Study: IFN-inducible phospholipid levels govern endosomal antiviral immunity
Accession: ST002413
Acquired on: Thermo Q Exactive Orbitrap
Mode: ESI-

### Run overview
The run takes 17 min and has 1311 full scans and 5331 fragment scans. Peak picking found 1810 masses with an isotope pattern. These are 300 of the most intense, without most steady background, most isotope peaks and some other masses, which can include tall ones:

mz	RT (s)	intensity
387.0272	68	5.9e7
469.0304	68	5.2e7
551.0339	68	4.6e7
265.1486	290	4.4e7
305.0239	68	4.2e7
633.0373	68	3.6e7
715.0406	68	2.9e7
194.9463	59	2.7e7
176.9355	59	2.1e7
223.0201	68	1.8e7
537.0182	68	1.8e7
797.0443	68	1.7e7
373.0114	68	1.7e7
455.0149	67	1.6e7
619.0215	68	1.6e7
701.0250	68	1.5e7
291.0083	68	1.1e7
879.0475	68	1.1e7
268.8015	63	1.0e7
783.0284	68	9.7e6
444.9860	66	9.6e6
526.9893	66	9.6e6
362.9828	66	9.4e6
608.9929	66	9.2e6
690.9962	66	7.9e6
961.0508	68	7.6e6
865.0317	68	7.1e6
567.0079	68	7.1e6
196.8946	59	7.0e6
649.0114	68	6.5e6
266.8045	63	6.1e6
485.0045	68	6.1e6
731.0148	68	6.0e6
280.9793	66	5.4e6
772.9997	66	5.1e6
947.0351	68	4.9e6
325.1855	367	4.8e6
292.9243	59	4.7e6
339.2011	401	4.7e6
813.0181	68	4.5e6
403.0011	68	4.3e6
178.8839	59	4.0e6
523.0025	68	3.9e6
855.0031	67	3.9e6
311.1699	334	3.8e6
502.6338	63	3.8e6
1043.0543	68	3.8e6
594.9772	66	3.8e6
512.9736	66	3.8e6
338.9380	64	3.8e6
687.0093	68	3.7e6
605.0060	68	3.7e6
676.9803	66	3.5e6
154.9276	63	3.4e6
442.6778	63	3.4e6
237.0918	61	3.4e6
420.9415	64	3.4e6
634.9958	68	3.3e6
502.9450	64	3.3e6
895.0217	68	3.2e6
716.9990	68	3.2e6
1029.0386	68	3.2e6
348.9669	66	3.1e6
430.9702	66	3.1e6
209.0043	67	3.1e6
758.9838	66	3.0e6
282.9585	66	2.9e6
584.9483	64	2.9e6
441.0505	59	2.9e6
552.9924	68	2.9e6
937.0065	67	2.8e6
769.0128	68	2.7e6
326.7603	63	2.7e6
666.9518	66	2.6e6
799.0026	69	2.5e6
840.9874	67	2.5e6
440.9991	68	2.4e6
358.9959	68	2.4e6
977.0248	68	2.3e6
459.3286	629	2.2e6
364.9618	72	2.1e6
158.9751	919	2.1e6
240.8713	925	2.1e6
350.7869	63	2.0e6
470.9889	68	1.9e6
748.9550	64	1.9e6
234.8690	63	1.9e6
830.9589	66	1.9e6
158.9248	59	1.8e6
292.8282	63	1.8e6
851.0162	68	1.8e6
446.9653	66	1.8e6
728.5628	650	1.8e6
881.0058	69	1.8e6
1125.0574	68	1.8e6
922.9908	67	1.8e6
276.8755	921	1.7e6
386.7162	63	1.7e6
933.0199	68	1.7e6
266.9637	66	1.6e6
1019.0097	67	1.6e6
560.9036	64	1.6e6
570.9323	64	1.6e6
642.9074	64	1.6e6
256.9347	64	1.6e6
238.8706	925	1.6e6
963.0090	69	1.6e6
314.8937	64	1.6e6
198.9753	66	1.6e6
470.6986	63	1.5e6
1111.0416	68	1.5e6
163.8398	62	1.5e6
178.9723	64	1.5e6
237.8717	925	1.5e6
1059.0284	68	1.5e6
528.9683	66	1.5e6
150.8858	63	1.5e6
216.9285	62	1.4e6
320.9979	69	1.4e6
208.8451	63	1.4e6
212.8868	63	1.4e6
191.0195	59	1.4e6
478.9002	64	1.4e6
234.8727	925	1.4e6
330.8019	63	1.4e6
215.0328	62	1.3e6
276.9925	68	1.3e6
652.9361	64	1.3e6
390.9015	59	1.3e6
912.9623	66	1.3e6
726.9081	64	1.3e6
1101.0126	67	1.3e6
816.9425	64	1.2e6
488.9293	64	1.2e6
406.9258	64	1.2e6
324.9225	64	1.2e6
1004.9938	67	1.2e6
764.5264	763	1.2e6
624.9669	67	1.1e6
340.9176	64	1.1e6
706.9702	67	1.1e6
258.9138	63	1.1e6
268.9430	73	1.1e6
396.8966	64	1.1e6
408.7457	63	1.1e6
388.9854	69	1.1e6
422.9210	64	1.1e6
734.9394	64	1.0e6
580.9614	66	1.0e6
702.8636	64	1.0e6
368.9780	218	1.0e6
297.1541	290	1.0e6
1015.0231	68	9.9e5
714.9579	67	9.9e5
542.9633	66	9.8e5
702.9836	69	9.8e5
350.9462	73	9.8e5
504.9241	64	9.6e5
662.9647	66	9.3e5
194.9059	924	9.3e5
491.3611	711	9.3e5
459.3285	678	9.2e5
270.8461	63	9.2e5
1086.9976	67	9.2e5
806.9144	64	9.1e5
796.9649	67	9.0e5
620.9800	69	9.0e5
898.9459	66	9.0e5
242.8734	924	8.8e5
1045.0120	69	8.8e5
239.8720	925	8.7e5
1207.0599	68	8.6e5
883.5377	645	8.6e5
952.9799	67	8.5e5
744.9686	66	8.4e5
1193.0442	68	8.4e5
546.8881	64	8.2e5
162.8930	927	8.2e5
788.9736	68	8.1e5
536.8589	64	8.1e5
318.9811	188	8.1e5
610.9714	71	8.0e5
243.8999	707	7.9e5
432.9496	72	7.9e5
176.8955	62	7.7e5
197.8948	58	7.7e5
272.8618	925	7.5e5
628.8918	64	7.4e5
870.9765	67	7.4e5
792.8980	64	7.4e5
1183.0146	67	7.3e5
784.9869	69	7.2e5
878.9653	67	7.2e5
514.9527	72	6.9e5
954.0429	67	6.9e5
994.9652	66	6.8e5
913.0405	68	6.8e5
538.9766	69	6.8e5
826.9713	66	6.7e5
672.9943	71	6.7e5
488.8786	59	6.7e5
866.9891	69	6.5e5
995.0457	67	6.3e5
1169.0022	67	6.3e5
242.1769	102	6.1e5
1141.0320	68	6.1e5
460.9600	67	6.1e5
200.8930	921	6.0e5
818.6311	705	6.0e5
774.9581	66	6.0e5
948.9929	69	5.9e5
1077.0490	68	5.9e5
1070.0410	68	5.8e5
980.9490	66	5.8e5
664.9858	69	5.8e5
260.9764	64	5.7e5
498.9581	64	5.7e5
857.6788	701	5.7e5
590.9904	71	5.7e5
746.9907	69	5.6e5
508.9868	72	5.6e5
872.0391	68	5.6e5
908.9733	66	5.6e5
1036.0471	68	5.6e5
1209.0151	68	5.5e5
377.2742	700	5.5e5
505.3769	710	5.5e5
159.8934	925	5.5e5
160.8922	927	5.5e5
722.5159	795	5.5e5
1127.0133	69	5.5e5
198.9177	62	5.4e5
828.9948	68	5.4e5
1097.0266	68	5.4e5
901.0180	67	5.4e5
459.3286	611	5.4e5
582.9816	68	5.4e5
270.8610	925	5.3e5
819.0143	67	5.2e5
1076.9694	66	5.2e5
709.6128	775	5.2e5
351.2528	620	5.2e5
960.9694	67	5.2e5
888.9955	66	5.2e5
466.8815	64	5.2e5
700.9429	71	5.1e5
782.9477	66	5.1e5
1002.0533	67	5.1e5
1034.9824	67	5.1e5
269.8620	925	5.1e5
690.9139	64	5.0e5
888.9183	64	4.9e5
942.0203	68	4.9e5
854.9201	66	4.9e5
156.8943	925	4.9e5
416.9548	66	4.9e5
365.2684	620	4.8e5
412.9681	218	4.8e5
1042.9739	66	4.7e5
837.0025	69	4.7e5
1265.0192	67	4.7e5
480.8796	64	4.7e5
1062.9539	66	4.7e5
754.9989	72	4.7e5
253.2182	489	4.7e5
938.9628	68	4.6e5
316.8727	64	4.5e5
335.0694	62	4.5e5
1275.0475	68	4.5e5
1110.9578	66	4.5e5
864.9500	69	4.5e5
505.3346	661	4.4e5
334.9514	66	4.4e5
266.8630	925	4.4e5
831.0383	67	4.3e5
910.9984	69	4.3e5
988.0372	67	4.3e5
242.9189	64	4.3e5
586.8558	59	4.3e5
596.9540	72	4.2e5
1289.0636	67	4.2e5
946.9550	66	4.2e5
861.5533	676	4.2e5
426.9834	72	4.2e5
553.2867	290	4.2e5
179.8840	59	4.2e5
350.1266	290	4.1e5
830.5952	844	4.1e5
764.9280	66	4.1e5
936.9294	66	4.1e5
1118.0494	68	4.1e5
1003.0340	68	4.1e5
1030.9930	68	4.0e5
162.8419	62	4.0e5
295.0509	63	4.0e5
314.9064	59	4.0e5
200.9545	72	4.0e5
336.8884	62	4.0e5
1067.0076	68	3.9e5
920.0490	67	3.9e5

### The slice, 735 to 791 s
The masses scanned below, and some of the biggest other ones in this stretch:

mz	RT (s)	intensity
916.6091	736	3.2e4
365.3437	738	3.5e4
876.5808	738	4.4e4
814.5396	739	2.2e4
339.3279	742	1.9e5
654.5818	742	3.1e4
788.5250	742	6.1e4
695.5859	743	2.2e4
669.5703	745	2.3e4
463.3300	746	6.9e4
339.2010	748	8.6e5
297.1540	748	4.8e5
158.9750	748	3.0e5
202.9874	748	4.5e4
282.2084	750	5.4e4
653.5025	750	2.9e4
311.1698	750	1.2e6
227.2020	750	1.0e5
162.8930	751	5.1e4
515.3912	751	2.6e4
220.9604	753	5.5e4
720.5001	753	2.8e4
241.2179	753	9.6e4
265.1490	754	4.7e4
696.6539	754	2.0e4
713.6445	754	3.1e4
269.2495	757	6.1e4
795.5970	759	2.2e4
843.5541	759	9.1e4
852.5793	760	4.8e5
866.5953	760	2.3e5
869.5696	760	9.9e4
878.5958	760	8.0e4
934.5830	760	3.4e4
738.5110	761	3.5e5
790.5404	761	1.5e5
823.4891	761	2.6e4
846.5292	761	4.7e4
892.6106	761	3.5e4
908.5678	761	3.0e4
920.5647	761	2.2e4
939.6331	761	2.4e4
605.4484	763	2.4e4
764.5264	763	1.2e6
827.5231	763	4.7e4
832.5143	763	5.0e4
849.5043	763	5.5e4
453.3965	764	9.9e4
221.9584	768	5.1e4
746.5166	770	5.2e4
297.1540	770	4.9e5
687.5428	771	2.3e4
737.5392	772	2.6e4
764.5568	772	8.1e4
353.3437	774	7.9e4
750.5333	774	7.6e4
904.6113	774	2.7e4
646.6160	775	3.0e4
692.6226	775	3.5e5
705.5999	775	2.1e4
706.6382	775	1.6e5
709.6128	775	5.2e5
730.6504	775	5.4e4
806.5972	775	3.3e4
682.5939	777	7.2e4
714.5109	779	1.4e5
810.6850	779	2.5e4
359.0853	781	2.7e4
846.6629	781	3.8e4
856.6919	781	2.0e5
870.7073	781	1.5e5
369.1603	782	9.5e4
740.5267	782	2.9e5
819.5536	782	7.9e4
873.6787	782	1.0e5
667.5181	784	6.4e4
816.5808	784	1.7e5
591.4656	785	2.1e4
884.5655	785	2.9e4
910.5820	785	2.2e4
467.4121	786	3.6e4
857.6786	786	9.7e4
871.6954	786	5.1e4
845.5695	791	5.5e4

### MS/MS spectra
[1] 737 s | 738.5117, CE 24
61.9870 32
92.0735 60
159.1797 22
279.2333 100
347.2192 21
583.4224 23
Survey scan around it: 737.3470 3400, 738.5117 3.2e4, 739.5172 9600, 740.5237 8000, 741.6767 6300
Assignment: Tentative composition C41H73NO8P-.

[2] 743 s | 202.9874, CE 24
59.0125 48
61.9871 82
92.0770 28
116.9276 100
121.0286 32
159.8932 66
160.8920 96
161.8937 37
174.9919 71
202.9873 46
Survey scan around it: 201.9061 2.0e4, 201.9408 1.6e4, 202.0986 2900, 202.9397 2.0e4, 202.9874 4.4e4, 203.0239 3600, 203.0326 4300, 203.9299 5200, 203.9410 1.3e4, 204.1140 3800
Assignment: Reads as inorganic or metal-containing ion. This scan alone may not settle the call.

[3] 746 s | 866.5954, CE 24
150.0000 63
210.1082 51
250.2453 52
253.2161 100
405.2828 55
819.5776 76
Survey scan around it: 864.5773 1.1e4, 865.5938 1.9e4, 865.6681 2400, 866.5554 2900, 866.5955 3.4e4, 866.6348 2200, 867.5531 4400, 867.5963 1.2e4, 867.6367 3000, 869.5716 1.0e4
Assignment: Tentative composition C48H85NO10P-. This scan alone may not settle the call.

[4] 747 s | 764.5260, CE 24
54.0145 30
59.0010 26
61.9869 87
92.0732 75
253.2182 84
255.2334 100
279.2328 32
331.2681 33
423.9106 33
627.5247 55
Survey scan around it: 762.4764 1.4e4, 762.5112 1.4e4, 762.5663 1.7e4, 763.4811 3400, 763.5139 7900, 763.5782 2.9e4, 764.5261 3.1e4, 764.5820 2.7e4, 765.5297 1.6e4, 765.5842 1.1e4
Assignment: The ion is C43H75NO8P-. Class: Glycerophospholipids. This scan alone may not settle the call.
Assigned peaks:
m/z 627.5247 C40H69NO4-•
m/z 279.2328 C18H31O2-
m/z 255.2334 C16H31O2-
m/z 253.2182 C16H29O2-

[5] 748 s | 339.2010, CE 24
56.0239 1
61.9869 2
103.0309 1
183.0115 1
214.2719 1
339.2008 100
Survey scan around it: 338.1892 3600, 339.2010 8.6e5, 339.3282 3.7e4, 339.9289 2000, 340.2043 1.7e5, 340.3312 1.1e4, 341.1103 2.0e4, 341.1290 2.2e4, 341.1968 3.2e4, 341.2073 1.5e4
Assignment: Tentative composition C19H31O3S-. This scan alone may not settle the call.

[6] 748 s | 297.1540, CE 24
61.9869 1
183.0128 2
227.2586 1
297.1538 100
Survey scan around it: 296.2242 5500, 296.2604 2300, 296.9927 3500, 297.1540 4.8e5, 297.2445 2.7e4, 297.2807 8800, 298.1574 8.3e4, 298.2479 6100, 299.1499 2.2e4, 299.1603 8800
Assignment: The ion is C16H25O3S-. This scan alone may not settle the call.

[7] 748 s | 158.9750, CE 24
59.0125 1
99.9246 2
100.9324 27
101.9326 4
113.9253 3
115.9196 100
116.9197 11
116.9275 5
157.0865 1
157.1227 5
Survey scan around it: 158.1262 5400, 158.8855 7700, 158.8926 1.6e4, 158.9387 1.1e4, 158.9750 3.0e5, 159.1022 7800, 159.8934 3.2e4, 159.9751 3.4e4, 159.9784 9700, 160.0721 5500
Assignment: Reads as inorganic or metal-containing ion.

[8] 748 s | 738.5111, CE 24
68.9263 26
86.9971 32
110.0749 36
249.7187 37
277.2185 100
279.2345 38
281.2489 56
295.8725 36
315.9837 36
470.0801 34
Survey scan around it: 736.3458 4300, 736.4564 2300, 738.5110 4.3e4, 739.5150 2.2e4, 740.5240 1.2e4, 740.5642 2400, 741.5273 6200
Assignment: Likely formula C41H74NO8P ([M-H]-, ion C41H73NO8P-). Class: Glycerophospholipids.
Assigned peaks:
m/z 281.2489 C18H33O2-
m/z 279.2345 C18H31O2-
m/z 277.2185 C18H29O2-

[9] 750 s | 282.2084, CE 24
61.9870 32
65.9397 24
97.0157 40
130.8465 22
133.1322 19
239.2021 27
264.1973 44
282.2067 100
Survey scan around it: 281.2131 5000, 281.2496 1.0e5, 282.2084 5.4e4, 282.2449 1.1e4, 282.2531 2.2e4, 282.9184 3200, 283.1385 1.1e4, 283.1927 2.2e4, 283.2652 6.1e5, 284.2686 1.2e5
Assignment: Tentative composition C16H28NO3-.

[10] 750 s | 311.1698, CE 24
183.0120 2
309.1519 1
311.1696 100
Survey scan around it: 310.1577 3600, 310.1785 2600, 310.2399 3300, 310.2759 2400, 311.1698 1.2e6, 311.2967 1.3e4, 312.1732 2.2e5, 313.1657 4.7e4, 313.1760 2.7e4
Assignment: Tentative composition C17H27O3S-. This scan alone may not settle the call.
Assigned peaks:
m/z 311.1696 C17H27O3S- precursor
m/z 183.0120 C8H7O3S-

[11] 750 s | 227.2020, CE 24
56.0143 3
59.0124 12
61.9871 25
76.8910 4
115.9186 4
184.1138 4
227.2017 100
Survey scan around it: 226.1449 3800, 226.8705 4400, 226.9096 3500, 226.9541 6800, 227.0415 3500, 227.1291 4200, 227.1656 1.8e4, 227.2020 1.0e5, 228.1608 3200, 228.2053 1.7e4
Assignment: Tentative composition C14H27O2-. May be an in-source fragment.

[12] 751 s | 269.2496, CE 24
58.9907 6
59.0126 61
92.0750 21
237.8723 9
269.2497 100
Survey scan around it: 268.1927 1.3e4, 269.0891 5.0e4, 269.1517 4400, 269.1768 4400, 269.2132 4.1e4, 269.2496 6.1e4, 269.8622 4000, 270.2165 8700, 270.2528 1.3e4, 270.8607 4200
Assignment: Tentative composition C17H33O2-. The spectrum may be mixed.

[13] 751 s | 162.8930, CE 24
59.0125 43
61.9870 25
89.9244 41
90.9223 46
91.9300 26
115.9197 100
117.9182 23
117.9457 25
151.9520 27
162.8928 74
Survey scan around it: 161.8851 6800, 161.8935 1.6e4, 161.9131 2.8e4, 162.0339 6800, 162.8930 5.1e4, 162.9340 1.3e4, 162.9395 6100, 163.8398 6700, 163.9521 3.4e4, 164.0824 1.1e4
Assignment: Reads as inorganic or metal-containing ion.

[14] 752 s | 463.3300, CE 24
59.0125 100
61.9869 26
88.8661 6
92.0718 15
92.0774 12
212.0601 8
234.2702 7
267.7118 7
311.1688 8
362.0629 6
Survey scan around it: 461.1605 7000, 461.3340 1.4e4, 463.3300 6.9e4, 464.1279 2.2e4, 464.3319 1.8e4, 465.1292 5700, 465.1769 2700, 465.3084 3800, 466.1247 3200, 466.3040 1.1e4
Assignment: Tentative formulas, best first: C25H43N4O4- 0.09. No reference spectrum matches.

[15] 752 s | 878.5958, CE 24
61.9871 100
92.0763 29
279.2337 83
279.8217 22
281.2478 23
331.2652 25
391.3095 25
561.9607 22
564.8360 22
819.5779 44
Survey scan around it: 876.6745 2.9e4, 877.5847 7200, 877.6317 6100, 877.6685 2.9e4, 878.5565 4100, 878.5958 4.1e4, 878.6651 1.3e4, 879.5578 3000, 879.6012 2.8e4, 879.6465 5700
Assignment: Tentative composition C49H85NO10P-.

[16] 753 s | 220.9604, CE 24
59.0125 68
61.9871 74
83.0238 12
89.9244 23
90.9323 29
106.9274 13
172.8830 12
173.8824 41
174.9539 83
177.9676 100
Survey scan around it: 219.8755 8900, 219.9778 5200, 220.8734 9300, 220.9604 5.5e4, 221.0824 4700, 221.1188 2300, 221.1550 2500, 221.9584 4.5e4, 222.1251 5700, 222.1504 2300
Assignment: Reads as inorganic or metal-containing ion.

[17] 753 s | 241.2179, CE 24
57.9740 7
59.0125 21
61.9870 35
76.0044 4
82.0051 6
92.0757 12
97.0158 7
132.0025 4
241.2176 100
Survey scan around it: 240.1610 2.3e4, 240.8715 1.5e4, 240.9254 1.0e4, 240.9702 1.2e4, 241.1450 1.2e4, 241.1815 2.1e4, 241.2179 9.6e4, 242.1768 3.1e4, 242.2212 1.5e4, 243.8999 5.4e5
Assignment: Tentative composition C15H29O2-. May be an in-source fragment.

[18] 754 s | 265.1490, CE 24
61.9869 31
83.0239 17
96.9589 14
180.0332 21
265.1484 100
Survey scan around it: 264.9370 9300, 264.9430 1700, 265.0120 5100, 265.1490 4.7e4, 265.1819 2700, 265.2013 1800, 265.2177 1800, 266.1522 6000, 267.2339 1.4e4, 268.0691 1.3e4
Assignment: Tentative composition C12H25O4S-.

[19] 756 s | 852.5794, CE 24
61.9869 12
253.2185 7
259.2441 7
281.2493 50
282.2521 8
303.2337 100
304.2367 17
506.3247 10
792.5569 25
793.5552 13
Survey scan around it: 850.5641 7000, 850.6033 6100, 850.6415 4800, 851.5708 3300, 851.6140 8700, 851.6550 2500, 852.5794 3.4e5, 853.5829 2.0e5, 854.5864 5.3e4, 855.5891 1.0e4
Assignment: Elutes with scan 3, and together they fit one molecule, C46H82NO8P, as [M+CH3COO]- there and [M+HCOO]- here. [M+HCOO]- of PC 18:1_20:4, C46H82NO8P (rule-based lipid annotation).
Assigned peaks:
m/z 792.5569 C45H79NO8P- (C2H4O2 lost)
m/z 506.3247 C25H49NO7P-
m/z 303.2337 C20H31O2-
m/z 281.2493 C18H33O2-
m/z 259.2441 C19H31-
m/z 253.2185 C16H29O2-

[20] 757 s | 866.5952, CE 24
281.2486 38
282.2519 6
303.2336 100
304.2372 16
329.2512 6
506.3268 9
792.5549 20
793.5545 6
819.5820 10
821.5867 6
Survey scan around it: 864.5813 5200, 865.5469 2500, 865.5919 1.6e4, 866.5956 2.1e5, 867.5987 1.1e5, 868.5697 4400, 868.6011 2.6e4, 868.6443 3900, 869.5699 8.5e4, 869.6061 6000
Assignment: [M+CH3COO]- of PC 18:1_20:4, C46H82NO8P (rule-based lipid annotation).
Assigned peaks:
m/z 819.5820 C47H82NO8P-•
m/z 792.5549 C45H79NO8P- (C3H6O2 lost)
m/z 506.3268 C25H49NO7P-
m/z 303.2336 C20H31O2-
m/z 281.2486 C18H33O2-

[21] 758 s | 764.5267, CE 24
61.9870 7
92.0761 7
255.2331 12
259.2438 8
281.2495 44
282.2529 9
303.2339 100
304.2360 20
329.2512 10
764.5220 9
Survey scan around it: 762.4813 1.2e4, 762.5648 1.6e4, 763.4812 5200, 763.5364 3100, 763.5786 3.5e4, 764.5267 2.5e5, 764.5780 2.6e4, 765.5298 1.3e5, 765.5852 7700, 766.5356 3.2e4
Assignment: [M-H]- of PE 18:1_20:4, C43H76NO8P (rule-based lipid annotation).
Assigned peaks:
m/z 764.5220 C43H75NO8P- precursor
m/z 303.2339 C20H31O2-
m/z 281.2495 C18H33O2-
m/z 259.2438 C19H31-
m/z 255.2331 C16H31O2-

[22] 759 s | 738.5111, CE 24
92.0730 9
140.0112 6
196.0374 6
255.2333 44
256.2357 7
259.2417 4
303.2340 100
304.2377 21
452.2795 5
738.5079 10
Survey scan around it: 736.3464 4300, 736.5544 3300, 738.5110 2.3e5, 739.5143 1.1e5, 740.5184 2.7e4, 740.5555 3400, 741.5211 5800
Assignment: Level 3: PE 16:0_20:4 | C41H74NO8P | [M-H]-.
Assigned peaks:
m/z 738.5079 C41H73NO8P- precursor
m/z 452.2795 C21H43NO7P-
m/z 303.2340 C20H31O2-
m/z 255.2333 C16H31O2-
m/z 140.0112 C2H7NO4P-

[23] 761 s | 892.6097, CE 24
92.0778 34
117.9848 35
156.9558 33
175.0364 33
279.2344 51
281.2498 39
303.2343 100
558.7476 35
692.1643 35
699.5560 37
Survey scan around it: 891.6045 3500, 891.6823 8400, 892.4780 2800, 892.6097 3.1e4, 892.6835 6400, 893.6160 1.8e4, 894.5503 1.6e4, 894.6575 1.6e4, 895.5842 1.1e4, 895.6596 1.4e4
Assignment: Likely formula C48H84NO8P ([M+CH3COO]-, ion C50H87NO10P-). Class: Glycerophospholipids. This scan alone may not settle the call.
Assigned peaks:
m/z 699.5560 C37H80O9P-
m/z 303.2343 C20H31O2-
m/z 281.2498 C18H33O2-
m/z 279.2344 C18H31O2-

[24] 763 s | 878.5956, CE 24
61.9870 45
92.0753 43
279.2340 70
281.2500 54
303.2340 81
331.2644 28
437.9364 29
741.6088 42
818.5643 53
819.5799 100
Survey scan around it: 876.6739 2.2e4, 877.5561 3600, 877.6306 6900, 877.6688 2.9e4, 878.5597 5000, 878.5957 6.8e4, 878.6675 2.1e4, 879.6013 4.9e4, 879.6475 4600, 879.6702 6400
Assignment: Appears at about the same time as scan 23, and together they fit one molecule, C48H84NO8P, as [M+CH3COO]- there and [M+HCOO]- here. That would make the ion C49H85NO10P-.
Assigned peaks:
m/z 819.5799 C47H82NO8P-•
m/z 331.2644 C22H35O2-
m/z 303.2340 C20H31O2-
m/z 281.2500 C18H33O2-
m/z 279.2340 C18H31O2-

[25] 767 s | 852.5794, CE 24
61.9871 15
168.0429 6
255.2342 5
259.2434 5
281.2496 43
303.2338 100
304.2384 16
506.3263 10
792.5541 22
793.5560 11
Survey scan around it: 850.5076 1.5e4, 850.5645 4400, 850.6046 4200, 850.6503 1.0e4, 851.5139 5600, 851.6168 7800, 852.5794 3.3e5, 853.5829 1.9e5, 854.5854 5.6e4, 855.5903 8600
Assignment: Elutes with scan 20, and together they fit one molecule, C46H82NO8P, as [M+CH3COO]- there and [M+HCOO]- here. The fragments point to phosphatidylcholine: PC 18:1_20:4, C46H82NO8P, [M+HCOO]-.
Assigned peaks:
m/z 792.5541 C45H79NO8P- (C2H4O2 lost)
m/z 506.3263 C25H49NO7P-
m/z 303.2338 C20H31O2-
m/z 281.2496 C18H33O2-
m/z 259.2434 C19H31-
m/z 255.2342 C16H31O2-
m/z 168.0429 C4H11NO4P-

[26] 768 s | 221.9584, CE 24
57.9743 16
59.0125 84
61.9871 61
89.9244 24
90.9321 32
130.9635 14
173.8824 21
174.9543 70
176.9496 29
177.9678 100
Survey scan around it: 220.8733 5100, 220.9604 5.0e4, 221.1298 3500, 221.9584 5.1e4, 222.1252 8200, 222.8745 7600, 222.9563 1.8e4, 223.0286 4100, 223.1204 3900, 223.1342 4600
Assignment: Reads as inorganic or metal-containing ion.

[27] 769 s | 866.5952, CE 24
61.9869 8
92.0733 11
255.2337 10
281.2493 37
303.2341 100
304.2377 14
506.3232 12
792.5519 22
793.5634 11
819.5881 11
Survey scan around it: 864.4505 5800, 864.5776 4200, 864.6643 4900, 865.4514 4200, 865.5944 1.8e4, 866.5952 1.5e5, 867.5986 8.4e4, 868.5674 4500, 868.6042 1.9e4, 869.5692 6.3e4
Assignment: Level 3: PC 18:1_20:4 | C46H82NO8P | [M+CH3COO]-.
Assigned peaks:
m/z 793.5634 C45H80NO8P-•
m/z 303.2341 C20H31O2-
m/z 281.2493 C18H33O2-
m/z 255.2337 C16H31O2-

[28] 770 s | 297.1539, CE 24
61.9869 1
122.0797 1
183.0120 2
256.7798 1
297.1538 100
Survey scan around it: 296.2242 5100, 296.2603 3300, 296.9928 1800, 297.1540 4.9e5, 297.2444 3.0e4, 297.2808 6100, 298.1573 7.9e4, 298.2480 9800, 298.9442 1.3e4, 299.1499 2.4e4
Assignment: The ion is C16H25O3S-. This scan alone may not settle the call.

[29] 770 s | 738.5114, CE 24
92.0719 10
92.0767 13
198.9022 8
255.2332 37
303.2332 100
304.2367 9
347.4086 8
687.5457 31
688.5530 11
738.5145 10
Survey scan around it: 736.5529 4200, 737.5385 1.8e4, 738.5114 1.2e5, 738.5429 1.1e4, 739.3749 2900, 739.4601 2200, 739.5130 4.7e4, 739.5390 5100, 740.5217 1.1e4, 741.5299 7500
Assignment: Likely formula C41H74NO8P ([M-H]-, ion C41H73NO8P-). Class: Glycerophospholipids.
Assigned peaks:
m/z 738.5145 C41H73NO8P- precursor
m/z 303.2332 C20H31O2-
m/z 255.2332 C16H31O2-
m/z 92.0719 C3H10NO2-

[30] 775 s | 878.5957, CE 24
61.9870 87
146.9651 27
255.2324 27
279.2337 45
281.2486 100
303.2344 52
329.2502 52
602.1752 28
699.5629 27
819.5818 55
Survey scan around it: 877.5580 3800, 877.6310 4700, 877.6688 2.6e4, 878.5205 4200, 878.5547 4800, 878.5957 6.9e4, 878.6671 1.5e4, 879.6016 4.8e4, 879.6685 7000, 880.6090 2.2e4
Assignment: This mass peaks at the same time as that of scan 23, and the two masses fit one molecule, C48H84NO8P, as [M+CH3COO]- there and [M+HCOO]- here. That would make the ion C49H85NO10P-.
Assigned peaks:
m/z 819.5818 C47H82NO8P-•
m/z 699.5629 C47H73NO3-•
m/z 303.2344 C20H31O2-
m/z 281.2486 C18H33O2-
m/z 279.2337 C18H31O2-

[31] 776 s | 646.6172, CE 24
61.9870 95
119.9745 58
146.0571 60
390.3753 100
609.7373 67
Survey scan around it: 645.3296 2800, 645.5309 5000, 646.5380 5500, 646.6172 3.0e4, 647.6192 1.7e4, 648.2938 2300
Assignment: Tentative composition C42H80NO3-.

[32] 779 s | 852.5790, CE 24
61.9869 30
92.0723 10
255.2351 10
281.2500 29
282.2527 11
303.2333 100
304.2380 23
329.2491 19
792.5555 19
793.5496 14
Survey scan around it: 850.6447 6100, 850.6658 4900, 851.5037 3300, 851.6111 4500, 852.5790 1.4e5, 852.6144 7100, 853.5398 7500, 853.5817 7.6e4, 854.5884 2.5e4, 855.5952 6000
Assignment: This mass peaks at the same time as that of scan 20, and the two masses fit one molecule, C46H82NO8P, as [M+CH3COO]- there and [M+HCOO]- here. Lipid: PC 18:1_20:4 (C46H82NO8P, [M+HCOO]-).
Assigned peaks:
m/z 792.5555 C45H79NO8P- (C2H4O2 lost)
m/z 329.2491 C22H33O2-
m/z 303.2333 C20H31O2-
m/z 281.2500 C18H33O2-
m/z 92.0723 C3H10NO2-

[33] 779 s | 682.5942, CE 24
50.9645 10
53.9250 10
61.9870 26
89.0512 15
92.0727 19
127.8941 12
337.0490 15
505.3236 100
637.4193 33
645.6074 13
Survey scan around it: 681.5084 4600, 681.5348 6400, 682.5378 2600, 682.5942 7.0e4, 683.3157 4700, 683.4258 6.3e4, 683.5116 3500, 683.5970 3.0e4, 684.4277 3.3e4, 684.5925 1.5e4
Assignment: Appears at about the same time as scan 31, and the two masses fit one molecule, C42H81NO3, as [M-H]- there and [M+Cl]- here. That would make the ion C42H81ClNO3-.

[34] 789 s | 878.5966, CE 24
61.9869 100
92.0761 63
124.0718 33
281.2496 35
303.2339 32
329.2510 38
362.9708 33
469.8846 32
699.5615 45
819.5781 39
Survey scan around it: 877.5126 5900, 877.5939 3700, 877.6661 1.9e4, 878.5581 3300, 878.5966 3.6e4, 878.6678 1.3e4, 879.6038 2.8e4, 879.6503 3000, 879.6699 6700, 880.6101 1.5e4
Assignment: This mass peaks at the same time as that of scan 23, and the two masses fit one molecule, C48H84NO8P, as [M+CH3COO]- there and [M+HCOO]- here. So this ion is probably C49H85NO10P-.

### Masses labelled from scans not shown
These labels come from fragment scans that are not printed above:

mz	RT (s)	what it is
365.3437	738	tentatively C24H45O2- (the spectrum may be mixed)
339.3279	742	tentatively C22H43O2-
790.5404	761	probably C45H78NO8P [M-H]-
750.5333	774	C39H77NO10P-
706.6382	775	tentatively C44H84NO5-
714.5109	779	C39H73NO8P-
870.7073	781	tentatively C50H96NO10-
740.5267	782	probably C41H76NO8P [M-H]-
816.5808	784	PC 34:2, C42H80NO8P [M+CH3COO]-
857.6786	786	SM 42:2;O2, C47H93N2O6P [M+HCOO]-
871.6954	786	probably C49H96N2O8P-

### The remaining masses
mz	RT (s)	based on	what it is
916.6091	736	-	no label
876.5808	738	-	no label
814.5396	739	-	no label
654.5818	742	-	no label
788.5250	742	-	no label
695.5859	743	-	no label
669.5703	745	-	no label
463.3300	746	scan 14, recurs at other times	no label (perhaps background, or a peak's tail)
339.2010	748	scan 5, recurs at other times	tentatively C19H31O3S- (perhaps background, or a peak's tail)
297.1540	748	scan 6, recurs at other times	probably C16H25O3S- (perhaps background, or a peak's tail)
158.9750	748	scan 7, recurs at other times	probably an inorganic or metal-containing ion (perhaps background, or a peak's tail)
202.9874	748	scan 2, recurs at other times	probably an inorganic or metal-containing ion (perhaps background, or a peak's tail)
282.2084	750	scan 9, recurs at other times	tentatively C16H28NO3- (perhaps background, or a peak's tail)
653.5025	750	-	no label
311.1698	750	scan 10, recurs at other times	tentatively C17H27O3S- (perhaps background, or a peak's tail)
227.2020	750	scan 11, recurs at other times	tentatively C14H27O2- (perhaps background, or a peak's tail)
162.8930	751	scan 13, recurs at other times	probably an inorganic or metal-containing ion (perhaps background, or a peak's tail)
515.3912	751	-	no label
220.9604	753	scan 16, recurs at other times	probably an inorganic or metal-containing ion (perhaps background, or a peak's tail)
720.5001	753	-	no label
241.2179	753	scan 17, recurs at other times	tentatively C15H29O2- (perhaps background, or a peak's tail)
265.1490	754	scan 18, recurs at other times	tentatively C12H25O4S- (perhaps background, or a peak's tail)
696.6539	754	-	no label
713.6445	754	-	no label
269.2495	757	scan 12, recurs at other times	tentatively C17H33O2- (the spectrum may be mixed) (perhaps background, or a peak's tail)
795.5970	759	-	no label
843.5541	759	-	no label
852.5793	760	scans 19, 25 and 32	PC 18:1_20:4, C46H82NO8P [M+HCOO]-
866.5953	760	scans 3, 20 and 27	PC 18:1_20:4, C46H82NO8P [M+CH3COO]-
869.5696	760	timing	probably [M+NO3]- of the molecule that gives 852.5793 (PC 18:1_20:4)
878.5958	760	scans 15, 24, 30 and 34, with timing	probably [M+HCOO]- of the molecule that gives 892.6106 (C48H84NO8P)
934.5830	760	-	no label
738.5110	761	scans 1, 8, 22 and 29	PE 16:0_20:4, C41H74NO8P [M-H]-
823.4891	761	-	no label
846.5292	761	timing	probably [M-H+CH3COONa]- of the molecule that gives 764.5264 (PE 18:1_20:4)
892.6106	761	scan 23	probably C48H84NO8P [M+CH3COO]-
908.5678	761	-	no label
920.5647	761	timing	probably [M+HCOO+HCOONa]- of the molecule that gives 852.5793 (PC 18:1_20:4)
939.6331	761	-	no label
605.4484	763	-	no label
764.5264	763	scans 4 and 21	PE 18:1_20:4, C43H76NO8P [M-H]-
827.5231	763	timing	probably [M+NO3]- of the molecule that gives 764.5264 (PE 18:1_20:4)
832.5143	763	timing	probably [M-H+HCOONa]- of the molecule that gives 764.5264 (PE 18:1_20:4)
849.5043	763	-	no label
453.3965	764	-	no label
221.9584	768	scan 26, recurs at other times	probably an inorganic or metal-containing ion (perhaps background, or a peak's tail)
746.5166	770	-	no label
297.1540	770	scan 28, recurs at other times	probably C16H25O3S- (perhaps background, or a peak's tail)
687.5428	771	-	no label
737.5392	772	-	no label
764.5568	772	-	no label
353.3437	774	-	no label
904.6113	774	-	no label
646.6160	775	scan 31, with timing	probably [M-H]- of the molecule that gives 682.5939 (tentatively C42H81NO3)
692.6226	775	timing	probably [M+HCOO]- of the molecule that gives 682.5939 (tentatively C42H81NO3)
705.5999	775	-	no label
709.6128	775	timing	probably [M+NO3]- of the molecule that gives 682.5939 (tentatively C42H81NO3)
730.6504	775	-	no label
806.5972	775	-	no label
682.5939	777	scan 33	tentatively C42H81ClNO3- (the spectrum may be mixed), which with 646.6160, 692.6226 and 709.6128 fits [M+Cl]- of C42H81NO3
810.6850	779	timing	probably [M-H]- of the molecule that gives 870.7073 (tentatively C48H93NO8)
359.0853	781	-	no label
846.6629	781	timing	probably [M+Cl]- of the molecule that gives 870.7073 (tentatively C48H93NO8)
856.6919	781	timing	probably [M+HCOO]- of the molecule that gives 870.7073 (tentatively C48H93NO8)
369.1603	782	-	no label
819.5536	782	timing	probably [M+NO3]- of the molecule that gives 816.5808 (PC 34:2)
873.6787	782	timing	probably [M+NO3]- of the molecule that gives 870.7073 (tentatively C48H93NO8)
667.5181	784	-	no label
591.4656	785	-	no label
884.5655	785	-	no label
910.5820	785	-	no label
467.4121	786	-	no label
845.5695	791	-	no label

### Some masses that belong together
- At 760 s, 3 masses probably come from one molecule, PC 18:1_20:4 (C46H82NO8P): 852.5793 [M+HCOO]-, 869.5696 [M+NO3]- and 920.5647 [M+HCOO+HCOONa]-.
- At 761 s, 2 masses probably come from one molecule, C48H84NO8P: 892.6106 [M+CH3COO]- and 878.5958 [M+HCOO]-.
- At 763 s, 4 masses probably come from one molecule, PE 18:1_20:4 (C43H76NO8P): 764.5264 [M-H]-, 827.5231 [M+NO3]-, 832.5143 [M-H+HCOONa]- and 846.5292 [M-H+CH3COONa]-.
- At 777 s, 4 masses probably come from one molecule, C42H81NO3: 682.5939 [M+Cl]-, 646.6160 [M-H]-, 692.6226 [M+HCOO]- and 709.6128 [M+NO3]-.
- At 781 s, 5 masses probably come from one molecule, C48H93NO8: 870.7073 [M+CH3COO]-, 810.6850 [M-H]-, 856.6919 [M+HCOO]-, 846.6629 [M+Cl]- and 873.6787 [M+NO3]-.
- At 784 s, 2 masses probably come from one molecule, PC 34:2 (C42H80NO8P): 816.5808 [M+CH3COO]- and 819.5536 [M+NO3]-.